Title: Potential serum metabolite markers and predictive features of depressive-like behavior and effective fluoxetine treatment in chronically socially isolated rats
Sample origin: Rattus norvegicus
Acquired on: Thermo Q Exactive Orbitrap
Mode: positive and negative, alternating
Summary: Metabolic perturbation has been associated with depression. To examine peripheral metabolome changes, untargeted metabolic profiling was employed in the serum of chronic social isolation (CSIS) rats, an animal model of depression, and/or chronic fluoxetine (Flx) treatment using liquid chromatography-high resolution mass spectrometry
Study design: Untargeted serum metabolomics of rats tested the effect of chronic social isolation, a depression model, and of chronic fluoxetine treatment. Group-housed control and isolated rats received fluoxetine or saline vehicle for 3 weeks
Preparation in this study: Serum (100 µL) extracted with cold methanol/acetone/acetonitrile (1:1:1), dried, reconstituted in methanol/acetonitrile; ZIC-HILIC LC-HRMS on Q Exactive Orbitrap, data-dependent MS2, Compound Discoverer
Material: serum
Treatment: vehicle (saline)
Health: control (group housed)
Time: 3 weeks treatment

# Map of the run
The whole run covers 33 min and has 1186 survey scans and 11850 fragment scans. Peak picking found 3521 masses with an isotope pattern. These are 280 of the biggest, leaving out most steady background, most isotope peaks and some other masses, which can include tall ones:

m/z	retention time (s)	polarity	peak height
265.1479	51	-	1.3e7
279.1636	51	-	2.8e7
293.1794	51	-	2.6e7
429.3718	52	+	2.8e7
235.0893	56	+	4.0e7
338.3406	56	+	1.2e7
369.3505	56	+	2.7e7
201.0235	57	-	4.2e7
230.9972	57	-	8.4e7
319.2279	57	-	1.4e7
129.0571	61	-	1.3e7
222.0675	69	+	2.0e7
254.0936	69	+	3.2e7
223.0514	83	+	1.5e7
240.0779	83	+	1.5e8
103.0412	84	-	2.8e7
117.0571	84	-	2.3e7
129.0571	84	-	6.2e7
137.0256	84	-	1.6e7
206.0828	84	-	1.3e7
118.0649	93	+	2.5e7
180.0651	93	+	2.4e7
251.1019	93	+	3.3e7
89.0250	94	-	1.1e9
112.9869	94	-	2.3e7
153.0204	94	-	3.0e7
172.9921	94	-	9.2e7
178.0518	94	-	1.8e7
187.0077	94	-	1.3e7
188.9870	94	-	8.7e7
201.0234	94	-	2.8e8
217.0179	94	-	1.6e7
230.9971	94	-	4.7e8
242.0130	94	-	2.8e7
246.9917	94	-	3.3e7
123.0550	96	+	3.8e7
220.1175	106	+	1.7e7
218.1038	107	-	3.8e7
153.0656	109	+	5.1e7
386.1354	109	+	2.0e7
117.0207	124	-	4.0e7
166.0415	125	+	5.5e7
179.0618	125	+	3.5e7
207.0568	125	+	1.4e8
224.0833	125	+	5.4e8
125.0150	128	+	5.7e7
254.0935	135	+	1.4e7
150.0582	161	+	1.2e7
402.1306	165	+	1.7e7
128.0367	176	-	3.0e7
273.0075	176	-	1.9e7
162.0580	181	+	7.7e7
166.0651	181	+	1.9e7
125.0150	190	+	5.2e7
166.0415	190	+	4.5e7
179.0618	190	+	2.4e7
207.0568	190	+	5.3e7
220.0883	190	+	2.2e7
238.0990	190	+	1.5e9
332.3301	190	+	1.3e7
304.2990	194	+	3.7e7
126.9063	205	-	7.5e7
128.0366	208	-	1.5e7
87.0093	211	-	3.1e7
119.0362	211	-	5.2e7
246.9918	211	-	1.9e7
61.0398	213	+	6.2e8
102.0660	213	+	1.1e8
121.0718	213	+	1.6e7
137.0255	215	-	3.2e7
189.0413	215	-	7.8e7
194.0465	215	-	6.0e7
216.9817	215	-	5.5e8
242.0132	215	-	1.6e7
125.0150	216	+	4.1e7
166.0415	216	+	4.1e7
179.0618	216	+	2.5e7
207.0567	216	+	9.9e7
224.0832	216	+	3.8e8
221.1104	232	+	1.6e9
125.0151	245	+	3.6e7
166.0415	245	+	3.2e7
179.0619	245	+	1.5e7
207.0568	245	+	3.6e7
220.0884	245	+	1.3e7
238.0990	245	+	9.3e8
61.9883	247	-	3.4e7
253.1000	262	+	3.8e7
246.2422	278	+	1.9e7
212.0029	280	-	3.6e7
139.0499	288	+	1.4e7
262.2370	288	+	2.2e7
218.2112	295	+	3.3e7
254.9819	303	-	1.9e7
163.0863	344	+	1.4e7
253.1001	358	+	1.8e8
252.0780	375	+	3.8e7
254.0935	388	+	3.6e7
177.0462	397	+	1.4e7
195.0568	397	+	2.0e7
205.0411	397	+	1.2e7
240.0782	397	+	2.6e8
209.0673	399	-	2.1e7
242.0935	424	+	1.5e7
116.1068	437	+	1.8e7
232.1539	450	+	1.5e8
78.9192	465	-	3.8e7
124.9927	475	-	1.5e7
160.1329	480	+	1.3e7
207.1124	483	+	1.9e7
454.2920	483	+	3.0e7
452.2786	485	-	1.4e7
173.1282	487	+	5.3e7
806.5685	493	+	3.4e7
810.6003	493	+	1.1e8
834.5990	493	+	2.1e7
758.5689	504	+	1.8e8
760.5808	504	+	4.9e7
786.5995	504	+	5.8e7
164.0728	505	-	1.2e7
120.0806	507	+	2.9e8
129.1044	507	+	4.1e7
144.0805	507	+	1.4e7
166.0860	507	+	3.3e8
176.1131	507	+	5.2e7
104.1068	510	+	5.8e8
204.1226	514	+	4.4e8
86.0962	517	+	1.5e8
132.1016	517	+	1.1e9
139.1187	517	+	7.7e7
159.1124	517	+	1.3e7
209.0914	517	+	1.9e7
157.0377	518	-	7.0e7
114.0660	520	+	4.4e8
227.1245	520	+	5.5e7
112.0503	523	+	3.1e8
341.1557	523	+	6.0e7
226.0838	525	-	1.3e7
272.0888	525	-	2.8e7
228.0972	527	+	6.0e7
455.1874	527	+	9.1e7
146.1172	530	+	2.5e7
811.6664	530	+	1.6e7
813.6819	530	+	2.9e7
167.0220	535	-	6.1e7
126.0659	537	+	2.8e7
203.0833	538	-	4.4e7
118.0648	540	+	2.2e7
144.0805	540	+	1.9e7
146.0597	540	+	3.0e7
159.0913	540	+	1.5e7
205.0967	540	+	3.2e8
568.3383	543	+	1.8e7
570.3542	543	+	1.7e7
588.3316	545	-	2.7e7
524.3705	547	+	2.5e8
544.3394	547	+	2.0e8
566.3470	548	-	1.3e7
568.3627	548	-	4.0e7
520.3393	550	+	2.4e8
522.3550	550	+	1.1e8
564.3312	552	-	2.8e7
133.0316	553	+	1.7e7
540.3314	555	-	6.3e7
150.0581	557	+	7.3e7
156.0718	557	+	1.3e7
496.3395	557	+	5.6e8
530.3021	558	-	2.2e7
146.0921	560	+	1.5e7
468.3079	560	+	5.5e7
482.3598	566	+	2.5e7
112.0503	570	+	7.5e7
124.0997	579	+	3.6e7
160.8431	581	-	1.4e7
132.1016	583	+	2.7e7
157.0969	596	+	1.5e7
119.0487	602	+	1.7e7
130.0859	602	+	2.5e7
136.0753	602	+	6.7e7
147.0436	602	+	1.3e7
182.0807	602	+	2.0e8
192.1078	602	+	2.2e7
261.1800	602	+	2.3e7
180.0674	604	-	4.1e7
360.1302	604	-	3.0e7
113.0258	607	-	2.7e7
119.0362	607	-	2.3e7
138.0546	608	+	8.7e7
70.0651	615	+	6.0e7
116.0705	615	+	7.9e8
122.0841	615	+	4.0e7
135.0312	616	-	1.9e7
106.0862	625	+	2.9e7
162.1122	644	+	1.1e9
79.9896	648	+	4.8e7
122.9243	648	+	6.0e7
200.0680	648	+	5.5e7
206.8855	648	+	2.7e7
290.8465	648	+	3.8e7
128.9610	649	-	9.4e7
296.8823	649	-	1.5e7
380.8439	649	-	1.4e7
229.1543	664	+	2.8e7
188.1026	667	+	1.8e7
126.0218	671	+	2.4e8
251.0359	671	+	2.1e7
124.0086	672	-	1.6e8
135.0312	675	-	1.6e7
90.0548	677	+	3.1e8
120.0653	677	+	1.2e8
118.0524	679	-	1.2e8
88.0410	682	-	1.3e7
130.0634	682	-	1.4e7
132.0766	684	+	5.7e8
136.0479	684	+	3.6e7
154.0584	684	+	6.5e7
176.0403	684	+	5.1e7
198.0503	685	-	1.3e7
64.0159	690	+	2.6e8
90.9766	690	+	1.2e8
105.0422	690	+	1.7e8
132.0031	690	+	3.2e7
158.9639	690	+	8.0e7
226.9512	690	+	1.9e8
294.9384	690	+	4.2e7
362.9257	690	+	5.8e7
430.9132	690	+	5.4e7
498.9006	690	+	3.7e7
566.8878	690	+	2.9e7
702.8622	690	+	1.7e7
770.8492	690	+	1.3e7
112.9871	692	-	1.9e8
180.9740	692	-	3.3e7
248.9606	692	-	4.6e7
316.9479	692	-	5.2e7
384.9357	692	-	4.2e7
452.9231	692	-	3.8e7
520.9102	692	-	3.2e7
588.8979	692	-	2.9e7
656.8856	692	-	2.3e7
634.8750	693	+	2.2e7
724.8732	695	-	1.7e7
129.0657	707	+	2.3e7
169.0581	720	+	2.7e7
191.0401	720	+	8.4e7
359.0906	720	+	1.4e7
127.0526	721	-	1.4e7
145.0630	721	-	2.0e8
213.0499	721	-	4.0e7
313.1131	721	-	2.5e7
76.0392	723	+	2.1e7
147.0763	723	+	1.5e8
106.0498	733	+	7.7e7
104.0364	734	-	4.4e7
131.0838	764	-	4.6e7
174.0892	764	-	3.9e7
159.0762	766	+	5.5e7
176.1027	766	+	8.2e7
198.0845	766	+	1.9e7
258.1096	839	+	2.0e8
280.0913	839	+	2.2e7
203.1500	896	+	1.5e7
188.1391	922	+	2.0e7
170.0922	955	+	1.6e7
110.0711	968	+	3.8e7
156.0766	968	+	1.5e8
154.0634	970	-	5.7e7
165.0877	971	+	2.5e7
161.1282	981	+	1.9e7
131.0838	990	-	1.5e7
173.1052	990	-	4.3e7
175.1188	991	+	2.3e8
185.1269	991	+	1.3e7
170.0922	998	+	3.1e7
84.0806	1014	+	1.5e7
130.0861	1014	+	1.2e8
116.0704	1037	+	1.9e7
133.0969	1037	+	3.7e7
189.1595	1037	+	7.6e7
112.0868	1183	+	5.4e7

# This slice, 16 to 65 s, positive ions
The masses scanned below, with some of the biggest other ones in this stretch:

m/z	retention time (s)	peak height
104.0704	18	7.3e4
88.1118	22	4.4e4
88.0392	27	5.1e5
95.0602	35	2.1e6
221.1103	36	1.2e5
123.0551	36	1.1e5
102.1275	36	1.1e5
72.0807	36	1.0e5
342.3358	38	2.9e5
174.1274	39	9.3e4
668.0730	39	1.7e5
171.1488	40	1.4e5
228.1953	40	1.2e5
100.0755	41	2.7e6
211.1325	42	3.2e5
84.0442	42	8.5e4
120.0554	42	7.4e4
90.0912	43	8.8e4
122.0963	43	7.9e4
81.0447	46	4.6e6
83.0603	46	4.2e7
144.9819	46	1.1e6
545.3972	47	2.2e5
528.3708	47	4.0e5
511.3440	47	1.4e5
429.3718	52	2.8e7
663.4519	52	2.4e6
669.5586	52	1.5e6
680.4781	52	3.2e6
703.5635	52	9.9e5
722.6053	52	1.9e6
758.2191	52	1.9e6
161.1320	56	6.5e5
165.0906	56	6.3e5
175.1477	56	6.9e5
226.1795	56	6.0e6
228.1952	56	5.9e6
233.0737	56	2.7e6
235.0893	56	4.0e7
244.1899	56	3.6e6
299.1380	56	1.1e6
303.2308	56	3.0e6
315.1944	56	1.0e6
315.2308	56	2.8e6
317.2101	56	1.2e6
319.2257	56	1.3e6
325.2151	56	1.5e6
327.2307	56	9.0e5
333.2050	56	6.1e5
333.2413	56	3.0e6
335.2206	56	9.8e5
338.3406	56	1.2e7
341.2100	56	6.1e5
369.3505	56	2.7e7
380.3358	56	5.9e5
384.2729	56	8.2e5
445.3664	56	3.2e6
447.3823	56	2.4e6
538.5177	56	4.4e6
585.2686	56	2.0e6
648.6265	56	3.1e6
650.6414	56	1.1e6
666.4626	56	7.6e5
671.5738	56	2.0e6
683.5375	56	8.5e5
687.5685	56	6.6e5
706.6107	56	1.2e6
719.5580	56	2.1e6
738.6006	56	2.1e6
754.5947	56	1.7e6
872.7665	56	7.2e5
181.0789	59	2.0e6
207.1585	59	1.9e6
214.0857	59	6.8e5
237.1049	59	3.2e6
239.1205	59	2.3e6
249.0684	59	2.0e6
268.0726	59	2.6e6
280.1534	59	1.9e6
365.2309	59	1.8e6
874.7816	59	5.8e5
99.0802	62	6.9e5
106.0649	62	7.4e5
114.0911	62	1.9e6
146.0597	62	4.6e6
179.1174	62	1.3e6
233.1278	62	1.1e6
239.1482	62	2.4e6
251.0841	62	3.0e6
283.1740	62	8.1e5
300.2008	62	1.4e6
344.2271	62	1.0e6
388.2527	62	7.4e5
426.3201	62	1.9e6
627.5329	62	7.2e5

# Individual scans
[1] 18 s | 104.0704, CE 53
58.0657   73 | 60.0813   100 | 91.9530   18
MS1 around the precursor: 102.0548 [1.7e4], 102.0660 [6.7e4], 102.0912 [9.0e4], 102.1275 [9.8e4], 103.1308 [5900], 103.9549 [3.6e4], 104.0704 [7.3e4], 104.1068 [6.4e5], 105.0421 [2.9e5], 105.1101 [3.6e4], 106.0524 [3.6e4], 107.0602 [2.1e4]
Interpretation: C4H10NO2+; most likely C4H9NO2 as [M+H]+. No structure assigned.
Candidates for C4H9NO2 [M+H]+, with the chance of each: N-Ethylglycine, CCNCC(=O)O: 0.26; Dimethylglycine, CN(C)CC(=O)O: 0.09; 3-amino-1-hydroxybutan-2-one, CC(N)C(=O)CO: 0.04; Methyl L-alaninate, COC(=O)C(C)N: 0.04; something else: 0.57
Peaks: 60.0813 C3H10N+ (CO2 lost); 58.0657 C3H8N+ (CH2O2 lost)

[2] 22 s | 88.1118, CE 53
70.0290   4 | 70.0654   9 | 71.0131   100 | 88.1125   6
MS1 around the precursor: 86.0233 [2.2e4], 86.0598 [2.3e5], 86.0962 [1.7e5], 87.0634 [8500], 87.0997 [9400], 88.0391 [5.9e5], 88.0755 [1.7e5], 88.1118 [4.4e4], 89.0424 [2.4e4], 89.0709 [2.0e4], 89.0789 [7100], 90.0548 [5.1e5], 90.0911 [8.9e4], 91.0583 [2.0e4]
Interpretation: Ion formula probably C5H14N+. Some main peaks are unassigned, so the spectrum may be mixed. The spectrum may be mixed.

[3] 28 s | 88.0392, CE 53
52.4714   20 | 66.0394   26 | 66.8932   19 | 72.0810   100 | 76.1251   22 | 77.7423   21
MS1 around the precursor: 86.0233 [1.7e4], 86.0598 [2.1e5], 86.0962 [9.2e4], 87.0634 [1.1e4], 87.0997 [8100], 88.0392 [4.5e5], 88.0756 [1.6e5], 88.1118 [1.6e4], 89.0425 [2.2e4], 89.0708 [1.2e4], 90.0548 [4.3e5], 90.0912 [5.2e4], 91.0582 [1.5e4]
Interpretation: The ion is C3H6NO2+. Some main peaks are unassigned, so the spectrum may be mixed.

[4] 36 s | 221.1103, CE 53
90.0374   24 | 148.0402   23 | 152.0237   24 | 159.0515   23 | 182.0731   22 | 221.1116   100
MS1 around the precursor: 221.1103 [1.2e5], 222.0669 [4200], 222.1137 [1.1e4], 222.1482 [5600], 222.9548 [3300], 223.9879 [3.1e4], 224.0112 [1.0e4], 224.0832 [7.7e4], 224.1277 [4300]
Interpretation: Ion formula probably C12H17N2S+.

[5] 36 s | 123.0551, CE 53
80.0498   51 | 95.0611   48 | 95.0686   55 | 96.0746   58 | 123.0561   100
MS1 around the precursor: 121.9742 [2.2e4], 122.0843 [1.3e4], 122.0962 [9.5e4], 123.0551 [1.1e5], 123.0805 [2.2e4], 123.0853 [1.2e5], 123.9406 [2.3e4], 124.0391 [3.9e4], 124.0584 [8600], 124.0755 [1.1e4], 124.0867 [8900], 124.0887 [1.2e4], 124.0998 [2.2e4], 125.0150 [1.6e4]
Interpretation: C6H7N2O+; most likely C6H6N2O as [M+H]+. No structure assigned. The spectrum may be mixed.

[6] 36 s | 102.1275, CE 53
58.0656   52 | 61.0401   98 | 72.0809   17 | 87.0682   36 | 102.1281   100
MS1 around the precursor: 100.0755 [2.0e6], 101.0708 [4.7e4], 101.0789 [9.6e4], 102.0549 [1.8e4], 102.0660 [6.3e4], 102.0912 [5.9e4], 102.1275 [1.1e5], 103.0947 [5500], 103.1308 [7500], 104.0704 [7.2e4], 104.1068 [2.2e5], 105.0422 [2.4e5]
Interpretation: C6H16N+; most likely C6H15N as [M+H]+. No structure assigned. The spectrum may be mixed.

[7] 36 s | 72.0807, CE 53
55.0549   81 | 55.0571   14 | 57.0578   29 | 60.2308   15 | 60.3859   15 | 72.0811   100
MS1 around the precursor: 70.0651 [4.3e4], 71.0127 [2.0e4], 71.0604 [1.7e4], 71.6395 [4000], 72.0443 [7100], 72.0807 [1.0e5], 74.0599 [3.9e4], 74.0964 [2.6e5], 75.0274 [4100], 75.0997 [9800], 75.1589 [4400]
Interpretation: C4H10N+; most likely C4H9N as [M+H]+. No structure assigned.
Peaks: 72.0811 precursor; 55.0549 C4H7+ (NH3 lost)

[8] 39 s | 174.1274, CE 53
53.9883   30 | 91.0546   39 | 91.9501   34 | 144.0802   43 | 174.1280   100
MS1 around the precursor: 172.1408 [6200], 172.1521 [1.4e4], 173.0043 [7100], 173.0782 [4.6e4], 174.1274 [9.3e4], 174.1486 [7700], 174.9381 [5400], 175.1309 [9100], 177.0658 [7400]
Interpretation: The ion is C12H16N+.

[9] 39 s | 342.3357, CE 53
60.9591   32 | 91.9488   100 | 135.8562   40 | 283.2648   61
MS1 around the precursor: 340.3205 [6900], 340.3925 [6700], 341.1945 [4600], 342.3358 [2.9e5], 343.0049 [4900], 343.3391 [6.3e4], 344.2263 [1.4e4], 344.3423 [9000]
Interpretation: Ion formula probably C21H44NO2+. Some main peaks are unassigned, so the spectrum may be mixed.

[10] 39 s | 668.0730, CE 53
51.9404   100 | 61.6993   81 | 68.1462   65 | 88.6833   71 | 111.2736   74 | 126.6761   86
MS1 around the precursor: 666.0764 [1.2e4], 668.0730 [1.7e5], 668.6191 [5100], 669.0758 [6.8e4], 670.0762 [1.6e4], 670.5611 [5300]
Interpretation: Likely inorganic or metal-containing ion. This scan alone may not settle the call.

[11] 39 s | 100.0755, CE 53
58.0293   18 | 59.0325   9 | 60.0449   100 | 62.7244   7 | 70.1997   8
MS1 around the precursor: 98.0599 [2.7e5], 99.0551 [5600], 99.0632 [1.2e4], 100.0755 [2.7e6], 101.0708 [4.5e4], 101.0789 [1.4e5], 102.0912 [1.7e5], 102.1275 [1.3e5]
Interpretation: The ion is C5H10NO+.
Peaks: 60.0449 C2H6NO+ (C3H4 lost); 58.0293 C2H4NO+ (C3H6 lost)

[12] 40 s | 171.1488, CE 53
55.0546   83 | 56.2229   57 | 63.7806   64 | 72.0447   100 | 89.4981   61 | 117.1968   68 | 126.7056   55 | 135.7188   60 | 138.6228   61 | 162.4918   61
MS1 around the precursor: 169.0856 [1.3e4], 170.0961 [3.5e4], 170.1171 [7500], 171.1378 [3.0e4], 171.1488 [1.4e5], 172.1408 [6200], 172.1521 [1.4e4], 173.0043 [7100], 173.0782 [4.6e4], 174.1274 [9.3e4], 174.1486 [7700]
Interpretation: C9H19N2O+; most likely C9H18N2O as [M+H]+. No structure assigned. Some main peaks are unassigned, so the spectrum may be mixed.

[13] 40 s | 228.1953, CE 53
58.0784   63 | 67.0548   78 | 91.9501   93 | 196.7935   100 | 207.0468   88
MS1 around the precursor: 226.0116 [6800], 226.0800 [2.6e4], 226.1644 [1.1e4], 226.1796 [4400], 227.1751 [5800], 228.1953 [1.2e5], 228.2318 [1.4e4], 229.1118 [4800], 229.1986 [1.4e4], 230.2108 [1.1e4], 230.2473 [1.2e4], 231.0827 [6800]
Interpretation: Ion formula probably C13H26NO2+. Some main peaks are unassigned, so the spectrum may be mixed.

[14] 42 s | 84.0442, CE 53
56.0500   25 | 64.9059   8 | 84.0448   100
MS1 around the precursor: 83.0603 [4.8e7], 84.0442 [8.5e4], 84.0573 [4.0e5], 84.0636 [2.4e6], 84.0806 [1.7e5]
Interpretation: C4H6NO+; most likely C4H5NO as [M+H]+. No structure assigned. The spectrum may be mixed.
Peaks: 84.0448 precursor; 56.0500 C3H6N+ (CO lost)

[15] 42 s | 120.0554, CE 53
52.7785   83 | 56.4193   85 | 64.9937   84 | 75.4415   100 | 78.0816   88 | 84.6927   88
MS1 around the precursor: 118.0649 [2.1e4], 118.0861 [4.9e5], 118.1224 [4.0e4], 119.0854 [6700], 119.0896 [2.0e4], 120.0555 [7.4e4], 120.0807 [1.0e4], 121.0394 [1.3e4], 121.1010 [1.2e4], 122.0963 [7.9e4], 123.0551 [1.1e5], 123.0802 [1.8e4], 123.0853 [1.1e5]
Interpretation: Ion formula probably C6H6N3+. This scan alone may not settle the call. Some main peaks are unassigned, so the spectrum may be mixed.

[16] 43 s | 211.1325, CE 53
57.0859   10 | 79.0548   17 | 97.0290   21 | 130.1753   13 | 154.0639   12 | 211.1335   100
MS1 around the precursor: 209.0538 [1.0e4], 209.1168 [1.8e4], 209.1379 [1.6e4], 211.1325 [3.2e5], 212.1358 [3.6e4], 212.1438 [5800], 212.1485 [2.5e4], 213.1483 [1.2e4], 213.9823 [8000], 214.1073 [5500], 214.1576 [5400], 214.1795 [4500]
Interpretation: The ion is C12H19O3+.
Candidates for C12H18O3 [M+H]+, with the chance of each: 3-ethyl-4-hydroxy-6-(3-methylbutyl)pyran-2-one, CCc1c(O)cc(CCC(C)C)oc1=O: 0.12; 3-hydroxy-4-(1-hydroxycyclohexyl)cyclohex-2-en-1-one, O=C1C=C(O)C(C2(O)CCCCC2)CC1: 0.05; O=C1C=C(O)CCC1C1(O)CCCCC1: 0.04; something else: 0.79
Peaks: 211.1335 precursor; 154.0639 C8H10O3+•; 97.0290 C5H5O2+; 79.0548 C6H7+

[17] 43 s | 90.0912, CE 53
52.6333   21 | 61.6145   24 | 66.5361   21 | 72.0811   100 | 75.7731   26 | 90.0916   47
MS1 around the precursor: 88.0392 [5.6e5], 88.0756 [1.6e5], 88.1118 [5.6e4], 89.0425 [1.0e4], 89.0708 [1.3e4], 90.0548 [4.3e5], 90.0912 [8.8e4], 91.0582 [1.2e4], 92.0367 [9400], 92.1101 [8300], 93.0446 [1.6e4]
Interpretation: C4H12NO+; most likely C4H11NO as [M+H]+. No structure assigned. This scan alone may not settle the call. The spectrum may be mixed.
Candidates for C4H11NO [M+H]+, with the chance of each: Dimethylethanolamine, CN(C)CCO: 0.37; 2-(ethylamino)ethanol, CCNCCO: 0.10; N-methylpropan-1-amine oxide, CCC[NH+](C)[O-]: 0.10; something else: 0.43
Peaks: 90.0916 precursor; 72.0811 C4H10N+ (H2O lost)

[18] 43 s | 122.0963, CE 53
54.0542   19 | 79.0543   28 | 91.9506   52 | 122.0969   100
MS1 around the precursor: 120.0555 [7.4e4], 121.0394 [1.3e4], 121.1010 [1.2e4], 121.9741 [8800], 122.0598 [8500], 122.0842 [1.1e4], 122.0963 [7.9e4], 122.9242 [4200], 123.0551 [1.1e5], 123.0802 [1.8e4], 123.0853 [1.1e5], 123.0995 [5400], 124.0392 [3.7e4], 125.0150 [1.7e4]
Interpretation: The ion is C8H12N+.

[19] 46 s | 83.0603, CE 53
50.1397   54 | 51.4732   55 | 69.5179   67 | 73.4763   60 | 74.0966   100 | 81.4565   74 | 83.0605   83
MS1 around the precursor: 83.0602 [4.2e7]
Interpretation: The ion is C4H7N2+. This scan alone may not settle the call. Some main peaks are unassigned, so the spectrum may be mixed.

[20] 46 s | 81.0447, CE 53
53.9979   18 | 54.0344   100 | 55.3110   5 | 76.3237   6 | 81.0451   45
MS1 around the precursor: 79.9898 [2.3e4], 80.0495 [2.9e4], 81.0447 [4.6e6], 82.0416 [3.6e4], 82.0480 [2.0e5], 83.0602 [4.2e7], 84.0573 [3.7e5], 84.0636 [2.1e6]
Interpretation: C4H5N2+; most likely C4H4N2 as [M+H]+. No structure assigned.
Candidates for C4H4N2 [M+H]+, with the chance of each: Pyrimidine, c1cncnc1: 0.29; Pyridazine, c1ccnnc1: 0.07; Pyrazine, c1cnccn1: 0.07; something else: 0.57
Peaks: 81.0451 precursor; 54.0344 C3H4N+ (HCN lost)

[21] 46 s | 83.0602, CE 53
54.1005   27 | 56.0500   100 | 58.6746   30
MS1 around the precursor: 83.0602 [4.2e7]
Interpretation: C4H7N2+; most likely C4H6N2 as [M+H]+. No structure assigned. This scan alone may not settle the call.
Candidates for C4H6N2 [M+H]+, with the chance of each: Fomepizole, Cc1cn[nH]c1: 0.35; 1-Methylimidazole, Cn1ccnc1: 0.11; 4-methylimidazole, Cc1cnc[nH]1: 0.05; something else: 0.49
Peaks: 56.0500 C3H6N+ (HCN lost)

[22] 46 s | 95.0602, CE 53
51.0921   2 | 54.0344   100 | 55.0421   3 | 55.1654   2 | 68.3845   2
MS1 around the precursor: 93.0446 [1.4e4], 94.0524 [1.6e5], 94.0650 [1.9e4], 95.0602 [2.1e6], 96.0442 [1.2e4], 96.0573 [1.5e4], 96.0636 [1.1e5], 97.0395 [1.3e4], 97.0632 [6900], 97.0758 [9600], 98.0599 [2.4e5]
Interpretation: The ion is C5H7N2+.
Peaks: 54.0344 C3H4N+ (C2H3N lost)

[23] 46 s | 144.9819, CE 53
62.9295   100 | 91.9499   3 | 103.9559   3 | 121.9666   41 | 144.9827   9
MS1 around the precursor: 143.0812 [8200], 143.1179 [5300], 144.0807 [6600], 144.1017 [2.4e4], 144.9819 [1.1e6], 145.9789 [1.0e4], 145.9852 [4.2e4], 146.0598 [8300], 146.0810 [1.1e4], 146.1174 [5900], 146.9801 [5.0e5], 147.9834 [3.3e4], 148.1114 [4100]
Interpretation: Likely inorganic or metal-containing ion.

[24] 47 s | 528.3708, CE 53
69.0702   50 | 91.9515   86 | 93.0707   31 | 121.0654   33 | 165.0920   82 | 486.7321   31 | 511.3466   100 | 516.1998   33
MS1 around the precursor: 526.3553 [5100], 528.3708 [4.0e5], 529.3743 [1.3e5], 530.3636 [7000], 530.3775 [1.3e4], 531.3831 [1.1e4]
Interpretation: Ion formula probably C29H54NO5S+.
Peaks: 511.3466 C29H51O5S+ (NH3 lost); 165.0920 C10H13O2+; 121.0654 C8H9O+; 93.0707 C7H9+; 69.0702 C5H9+

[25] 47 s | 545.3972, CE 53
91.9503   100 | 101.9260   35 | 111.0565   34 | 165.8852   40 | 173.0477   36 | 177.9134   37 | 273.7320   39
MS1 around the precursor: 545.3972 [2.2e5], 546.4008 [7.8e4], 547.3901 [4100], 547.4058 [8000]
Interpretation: Ion formula probably C29H57N2O5S+. Another ion of the same compound would help confirm this. Some main peaks are unassigned, so the spectrum may be mixed.

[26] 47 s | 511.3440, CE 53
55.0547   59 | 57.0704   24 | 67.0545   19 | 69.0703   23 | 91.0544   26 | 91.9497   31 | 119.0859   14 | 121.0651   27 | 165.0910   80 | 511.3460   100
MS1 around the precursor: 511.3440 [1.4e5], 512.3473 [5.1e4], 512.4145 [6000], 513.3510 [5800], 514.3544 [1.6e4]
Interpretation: Ion formula probably C29H51O5S+. Another ion of the same compound would help confirm this.
Peaks: 511.3460 precursor; 165.0910 C10H13O2+; 121.0651 C8H9O+; 119.0859 C9H11+; 91.0544 C7H7+; 69.0703 C5H9+; 67.0545 C5H7+; 57.0704 C4H9+; 55.0547 C4H7+

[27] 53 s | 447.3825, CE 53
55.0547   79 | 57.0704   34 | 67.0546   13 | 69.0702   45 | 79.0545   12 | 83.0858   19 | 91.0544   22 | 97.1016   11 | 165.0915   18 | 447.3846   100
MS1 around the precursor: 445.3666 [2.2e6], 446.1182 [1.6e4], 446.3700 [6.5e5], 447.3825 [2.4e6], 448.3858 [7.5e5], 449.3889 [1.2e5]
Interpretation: The ion is C29H51O3+. Class: Prenol lipids.
Peaks: 447.3846 precursor; 165.0915 C10H13O2+; 97.1016 C7H13+; 91.0544 C7H7+; 83.0858 C6H11+; 79.0545 C6H7+; 69.0702 C5H9+; 67.0546 C5H7+; 57.0704 C4H9+; 55.0547 C4H7+

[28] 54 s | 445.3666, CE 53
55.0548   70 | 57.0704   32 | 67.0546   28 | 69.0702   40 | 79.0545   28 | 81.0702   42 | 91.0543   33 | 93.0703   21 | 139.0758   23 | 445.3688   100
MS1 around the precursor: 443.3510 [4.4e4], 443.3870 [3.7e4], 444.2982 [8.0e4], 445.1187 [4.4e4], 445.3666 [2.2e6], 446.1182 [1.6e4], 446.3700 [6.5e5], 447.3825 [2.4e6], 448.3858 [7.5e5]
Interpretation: The ion is C29H49O3+.
Peaks: 445.3688 precursor; 139.0758 C8H11O2+; 93.0703 C7H9+; 91.0543 C7H7+; 81.0702 C6H9+; 79.0545 C6H7+; 69.0702 C5H9+; 67.0546 C5H7+; 57.0704 C4H9+; 55.0548 C4H7+

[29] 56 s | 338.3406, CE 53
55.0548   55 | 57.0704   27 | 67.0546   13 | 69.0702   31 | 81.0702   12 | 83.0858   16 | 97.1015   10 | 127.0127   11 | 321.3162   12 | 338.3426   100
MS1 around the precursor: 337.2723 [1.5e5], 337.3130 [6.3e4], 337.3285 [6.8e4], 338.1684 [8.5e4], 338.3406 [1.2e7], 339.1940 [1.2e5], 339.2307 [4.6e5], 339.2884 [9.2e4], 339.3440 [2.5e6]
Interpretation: [M+H]+ of C22H43NO. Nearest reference: FA 22:1 amide; the fit is partial. Double-bond position and branching are not determined. Belongs to fatty acid amide.
Peaks: 338.3426 precursor; 321.3162 C22H41O+ (NH3 lost); 97.1015 C7H13+; 83.0858 C6H11+; 81.0702 C6H9+; 69.0702 C5H9+; 67.0546 C5H7+; 57.0704 C4H9+; 55.0548 C4H7+

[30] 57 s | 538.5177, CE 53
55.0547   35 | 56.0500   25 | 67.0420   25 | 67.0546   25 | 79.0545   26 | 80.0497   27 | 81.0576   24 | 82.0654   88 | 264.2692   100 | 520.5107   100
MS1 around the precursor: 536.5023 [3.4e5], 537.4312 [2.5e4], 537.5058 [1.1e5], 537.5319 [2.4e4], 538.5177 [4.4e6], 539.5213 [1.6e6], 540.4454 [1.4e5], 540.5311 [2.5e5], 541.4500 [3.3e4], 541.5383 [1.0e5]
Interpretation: Lipid: Cer 18:1;O2/16:0 (C34H67NO3, [M+H]+).
Peaks: 520.5107 C34H66NO2+ (H2O lost); 264.2692 C18H34N+; 82.0654 C5H8N+; 80.0497 C5H6N+; 79.0545 C6H7+; 67.0546 C5H7+; 56.0500 C3H6N+; 55.0547 C4H7+

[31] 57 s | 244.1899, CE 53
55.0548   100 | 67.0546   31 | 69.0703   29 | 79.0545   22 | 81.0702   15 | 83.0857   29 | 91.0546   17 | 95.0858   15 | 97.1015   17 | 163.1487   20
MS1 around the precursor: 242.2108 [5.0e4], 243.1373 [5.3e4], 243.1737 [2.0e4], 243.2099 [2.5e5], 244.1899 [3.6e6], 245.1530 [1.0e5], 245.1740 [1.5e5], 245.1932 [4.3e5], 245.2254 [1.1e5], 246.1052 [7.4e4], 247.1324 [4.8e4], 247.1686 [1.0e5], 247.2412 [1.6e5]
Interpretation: The ion is C13H26NO3+.
Peaks: 163.1487 C12H19+; 97.1015 C7H13+; 95.0858 C7H11+; 91.0546 C7H7+; 83.0857 C6H11+; 81.0702 C6H9+; 79.0545 C6H7+; 69.0703 C5H9+; 67.0546 C5H7+; 55.0548 C4H7+

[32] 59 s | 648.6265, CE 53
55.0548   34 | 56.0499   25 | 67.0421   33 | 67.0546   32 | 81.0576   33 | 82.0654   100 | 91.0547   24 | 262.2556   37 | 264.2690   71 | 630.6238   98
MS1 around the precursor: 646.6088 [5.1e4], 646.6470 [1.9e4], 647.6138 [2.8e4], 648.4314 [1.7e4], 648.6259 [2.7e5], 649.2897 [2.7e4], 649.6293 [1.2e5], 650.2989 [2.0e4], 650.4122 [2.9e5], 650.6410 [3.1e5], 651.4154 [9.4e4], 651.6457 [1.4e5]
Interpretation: Probably Cer 42:2;O2, C42H81NO3, as [M+H]+.
Peaks: 264.2690 C18H34N+; 91.0547 C7H7+; 82.0654 C5H8N+; 67.0546 C5H7+; 56.0499 C3H6N+; 55.0548 C4H7+

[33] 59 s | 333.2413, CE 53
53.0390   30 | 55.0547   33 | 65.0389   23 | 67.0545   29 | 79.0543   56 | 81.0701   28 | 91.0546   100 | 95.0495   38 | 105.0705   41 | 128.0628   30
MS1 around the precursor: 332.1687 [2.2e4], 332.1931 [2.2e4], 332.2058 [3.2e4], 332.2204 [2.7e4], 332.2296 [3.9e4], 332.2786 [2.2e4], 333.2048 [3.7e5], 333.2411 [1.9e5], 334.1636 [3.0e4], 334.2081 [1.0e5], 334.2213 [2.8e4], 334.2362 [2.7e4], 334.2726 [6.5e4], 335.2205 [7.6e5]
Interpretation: The ion is C21H33O3+.
Peaks: 128.0628 C10H8+•; 105.0705 C8H9+; 95.0495 C6H7O+; 91.0546 C7H7+; 81.0701 C6H9+; 79.0543 C6H7+; 67.0545 C5H7+; 65.0389 C5H5+; 55.0547 C4H7+; 53.0390 C4H5+

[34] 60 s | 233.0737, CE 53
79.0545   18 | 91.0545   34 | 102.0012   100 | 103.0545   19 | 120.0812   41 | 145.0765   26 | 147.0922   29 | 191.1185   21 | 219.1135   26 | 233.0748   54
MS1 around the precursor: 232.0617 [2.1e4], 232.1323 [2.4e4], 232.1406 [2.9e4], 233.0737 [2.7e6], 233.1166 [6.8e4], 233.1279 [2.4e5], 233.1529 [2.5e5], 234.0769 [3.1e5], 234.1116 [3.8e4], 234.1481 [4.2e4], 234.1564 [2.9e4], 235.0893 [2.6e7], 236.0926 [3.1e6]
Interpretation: Ion formula probably C12H13N2OS+. Another ion of the same compound would help confirm this.
Peaks: 233.0748 precursor; 147.0922 C9H11N2+ (C3H2OS lost); 145.0765 C9H9N2+ (C3H4OS lost); 120.0812 C8H10N+; 103.0545 C8H7+; 102.0012 C3H4NOS+; 91.0545 C7H7+; 79.0545 C6H7+

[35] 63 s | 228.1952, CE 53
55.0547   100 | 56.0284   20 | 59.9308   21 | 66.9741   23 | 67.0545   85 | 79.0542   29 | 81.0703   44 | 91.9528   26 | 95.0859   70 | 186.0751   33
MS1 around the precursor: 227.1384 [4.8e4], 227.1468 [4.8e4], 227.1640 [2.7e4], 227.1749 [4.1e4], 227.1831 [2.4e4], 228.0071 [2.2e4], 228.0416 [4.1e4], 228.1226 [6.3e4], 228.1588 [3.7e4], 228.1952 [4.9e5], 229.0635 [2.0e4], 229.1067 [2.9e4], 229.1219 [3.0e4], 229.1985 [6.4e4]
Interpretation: The ion is C13H26NO2+.
Peaks: 95.0859 C7H11+; 81.0703 C6H9+; 79.0542 C6H7+; 67.0545 C5H7+; 55.0547 C4H7+

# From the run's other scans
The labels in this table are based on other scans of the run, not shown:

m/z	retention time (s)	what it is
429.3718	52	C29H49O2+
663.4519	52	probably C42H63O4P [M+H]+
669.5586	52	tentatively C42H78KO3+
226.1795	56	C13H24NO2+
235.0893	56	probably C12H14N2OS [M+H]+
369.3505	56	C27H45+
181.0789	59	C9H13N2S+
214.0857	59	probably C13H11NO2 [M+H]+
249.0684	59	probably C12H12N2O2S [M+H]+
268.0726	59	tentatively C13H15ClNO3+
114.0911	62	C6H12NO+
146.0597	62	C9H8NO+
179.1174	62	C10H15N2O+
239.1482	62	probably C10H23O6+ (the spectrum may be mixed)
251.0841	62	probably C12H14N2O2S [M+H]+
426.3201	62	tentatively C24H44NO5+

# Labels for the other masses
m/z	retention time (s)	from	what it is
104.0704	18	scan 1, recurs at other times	probably C4H9NO2 [M+H]+ (perhaps background, or a peak's tail)
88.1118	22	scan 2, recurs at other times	tentatively C5H14N+ (the spectrum may be mixed) (perhaps background, or a peak's tail)
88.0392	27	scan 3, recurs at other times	probably C3H6NO2+ (the spectrum may be mixed) (perhaps background, or a peak's tail)
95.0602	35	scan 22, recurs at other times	C5H7N2+ (perhaps background, or a peak's tail)
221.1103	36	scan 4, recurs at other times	tentatively C12H17N2S+ (perhaps background, or a peak's tail)
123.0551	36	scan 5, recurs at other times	probably C6H6N2O [M+H]+ (the spectrum may be mixed) (perhaps background, or a peak's tail)
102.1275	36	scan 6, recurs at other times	probably C6H15N [M+H]+ (the spectrum may be mixed) (perhaps background, or a peak's tail)
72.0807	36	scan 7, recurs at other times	probably C4H9N [M+H]+ (perhaps background, or a peak's tail)
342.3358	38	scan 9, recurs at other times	tentatively C21H44NO2+ (the spectrum may be mixed) (perhaps background, or a peak's tail)
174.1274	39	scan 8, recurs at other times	probably C12H16N+ (perhaps background, or a peak's tail)
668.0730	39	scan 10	probably an inorganic or metal-containing ion
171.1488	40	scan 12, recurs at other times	probably C9H18N2O [M+H]+ (the spectrum may be mixed) (perhaps background, or a peak's tail)
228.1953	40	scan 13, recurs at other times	tentatively C13H26NO2+ (the spectrum may be mixed) (perhaps background, or a peak's tail)
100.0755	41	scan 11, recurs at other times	C5H10NO+ (perhaps background, or a peak's tail)
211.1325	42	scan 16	C12H19O3+
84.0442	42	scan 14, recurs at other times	probably C4H5NO [M+H]+ (the spectrum may be mixed) (perhaps background, or a peak's tail)
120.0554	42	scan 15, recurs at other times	tentatively C6H6N3+ (the spectrum may be mixed) (perhaps background, or a peak's tail)
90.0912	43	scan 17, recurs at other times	probably C4H11NO [M+H]+ (the spectrum may be mixed) (perhaps background, or a peak's tail)
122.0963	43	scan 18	probably C8H12N+
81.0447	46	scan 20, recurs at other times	probably C4H4N2 [M+H]+ (perhaps background, or a peak's tail)
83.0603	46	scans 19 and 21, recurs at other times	probably C4H6N2 [M+H]+ (perhaps background, or a peak's tail)
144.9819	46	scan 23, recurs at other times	probably an inorganic or metal-containing ion (perhaps background, or a peak's tail)
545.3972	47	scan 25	tentatively C29H57N2O5S+ (the spectrum may be mixed)
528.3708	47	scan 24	tentatively C29H54NO5S+
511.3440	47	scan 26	tentatively C29H51O5S+
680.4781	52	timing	probably [M+NH4]+ of the molecule that gives 663.4519 (C42H63O4P)
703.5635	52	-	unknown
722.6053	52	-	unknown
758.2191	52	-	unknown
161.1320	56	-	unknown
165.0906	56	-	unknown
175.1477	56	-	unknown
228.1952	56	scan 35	C13H26NO2+
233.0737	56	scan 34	tentatively C12H13N2OS+
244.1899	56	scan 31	C13H26NO3+
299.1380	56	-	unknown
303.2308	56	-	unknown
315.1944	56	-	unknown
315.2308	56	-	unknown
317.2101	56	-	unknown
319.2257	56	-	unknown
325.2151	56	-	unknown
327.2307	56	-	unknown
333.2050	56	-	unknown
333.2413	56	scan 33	C21H33O3+
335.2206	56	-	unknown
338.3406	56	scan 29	tentatively FA 22:1 amide or an isomer, C22H43NO [M+H]+, usually a lab contaminant
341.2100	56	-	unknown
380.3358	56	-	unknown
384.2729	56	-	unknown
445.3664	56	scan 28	C29H49O3+
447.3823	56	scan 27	C29H51O3+
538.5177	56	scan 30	Cer 18:1;O2/16:0, C34H67NO3 [M+H]+
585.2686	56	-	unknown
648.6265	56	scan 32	likely Cer 42:2;O2, C42H81NO3 [M+H]+
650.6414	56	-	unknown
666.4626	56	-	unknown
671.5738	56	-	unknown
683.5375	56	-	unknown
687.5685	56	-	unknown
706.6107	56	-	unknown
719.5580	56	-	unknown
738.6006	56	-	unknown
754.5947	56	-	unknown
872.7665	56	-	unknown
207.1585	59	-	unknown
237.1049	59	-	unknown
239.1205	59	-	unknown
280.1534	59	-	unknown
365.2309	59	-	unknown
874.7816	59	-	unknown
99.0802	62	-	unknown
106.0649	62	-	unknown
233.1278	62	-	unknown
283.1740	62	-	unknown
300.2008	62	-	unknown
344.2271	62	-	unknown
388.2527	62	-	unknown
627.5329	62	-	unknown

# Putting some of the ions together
- At 52 s, 2 masses probably come from one molecule, C42H63O4P: 663.4519 [M+H]+ and 680.4781 [M+NH4]+.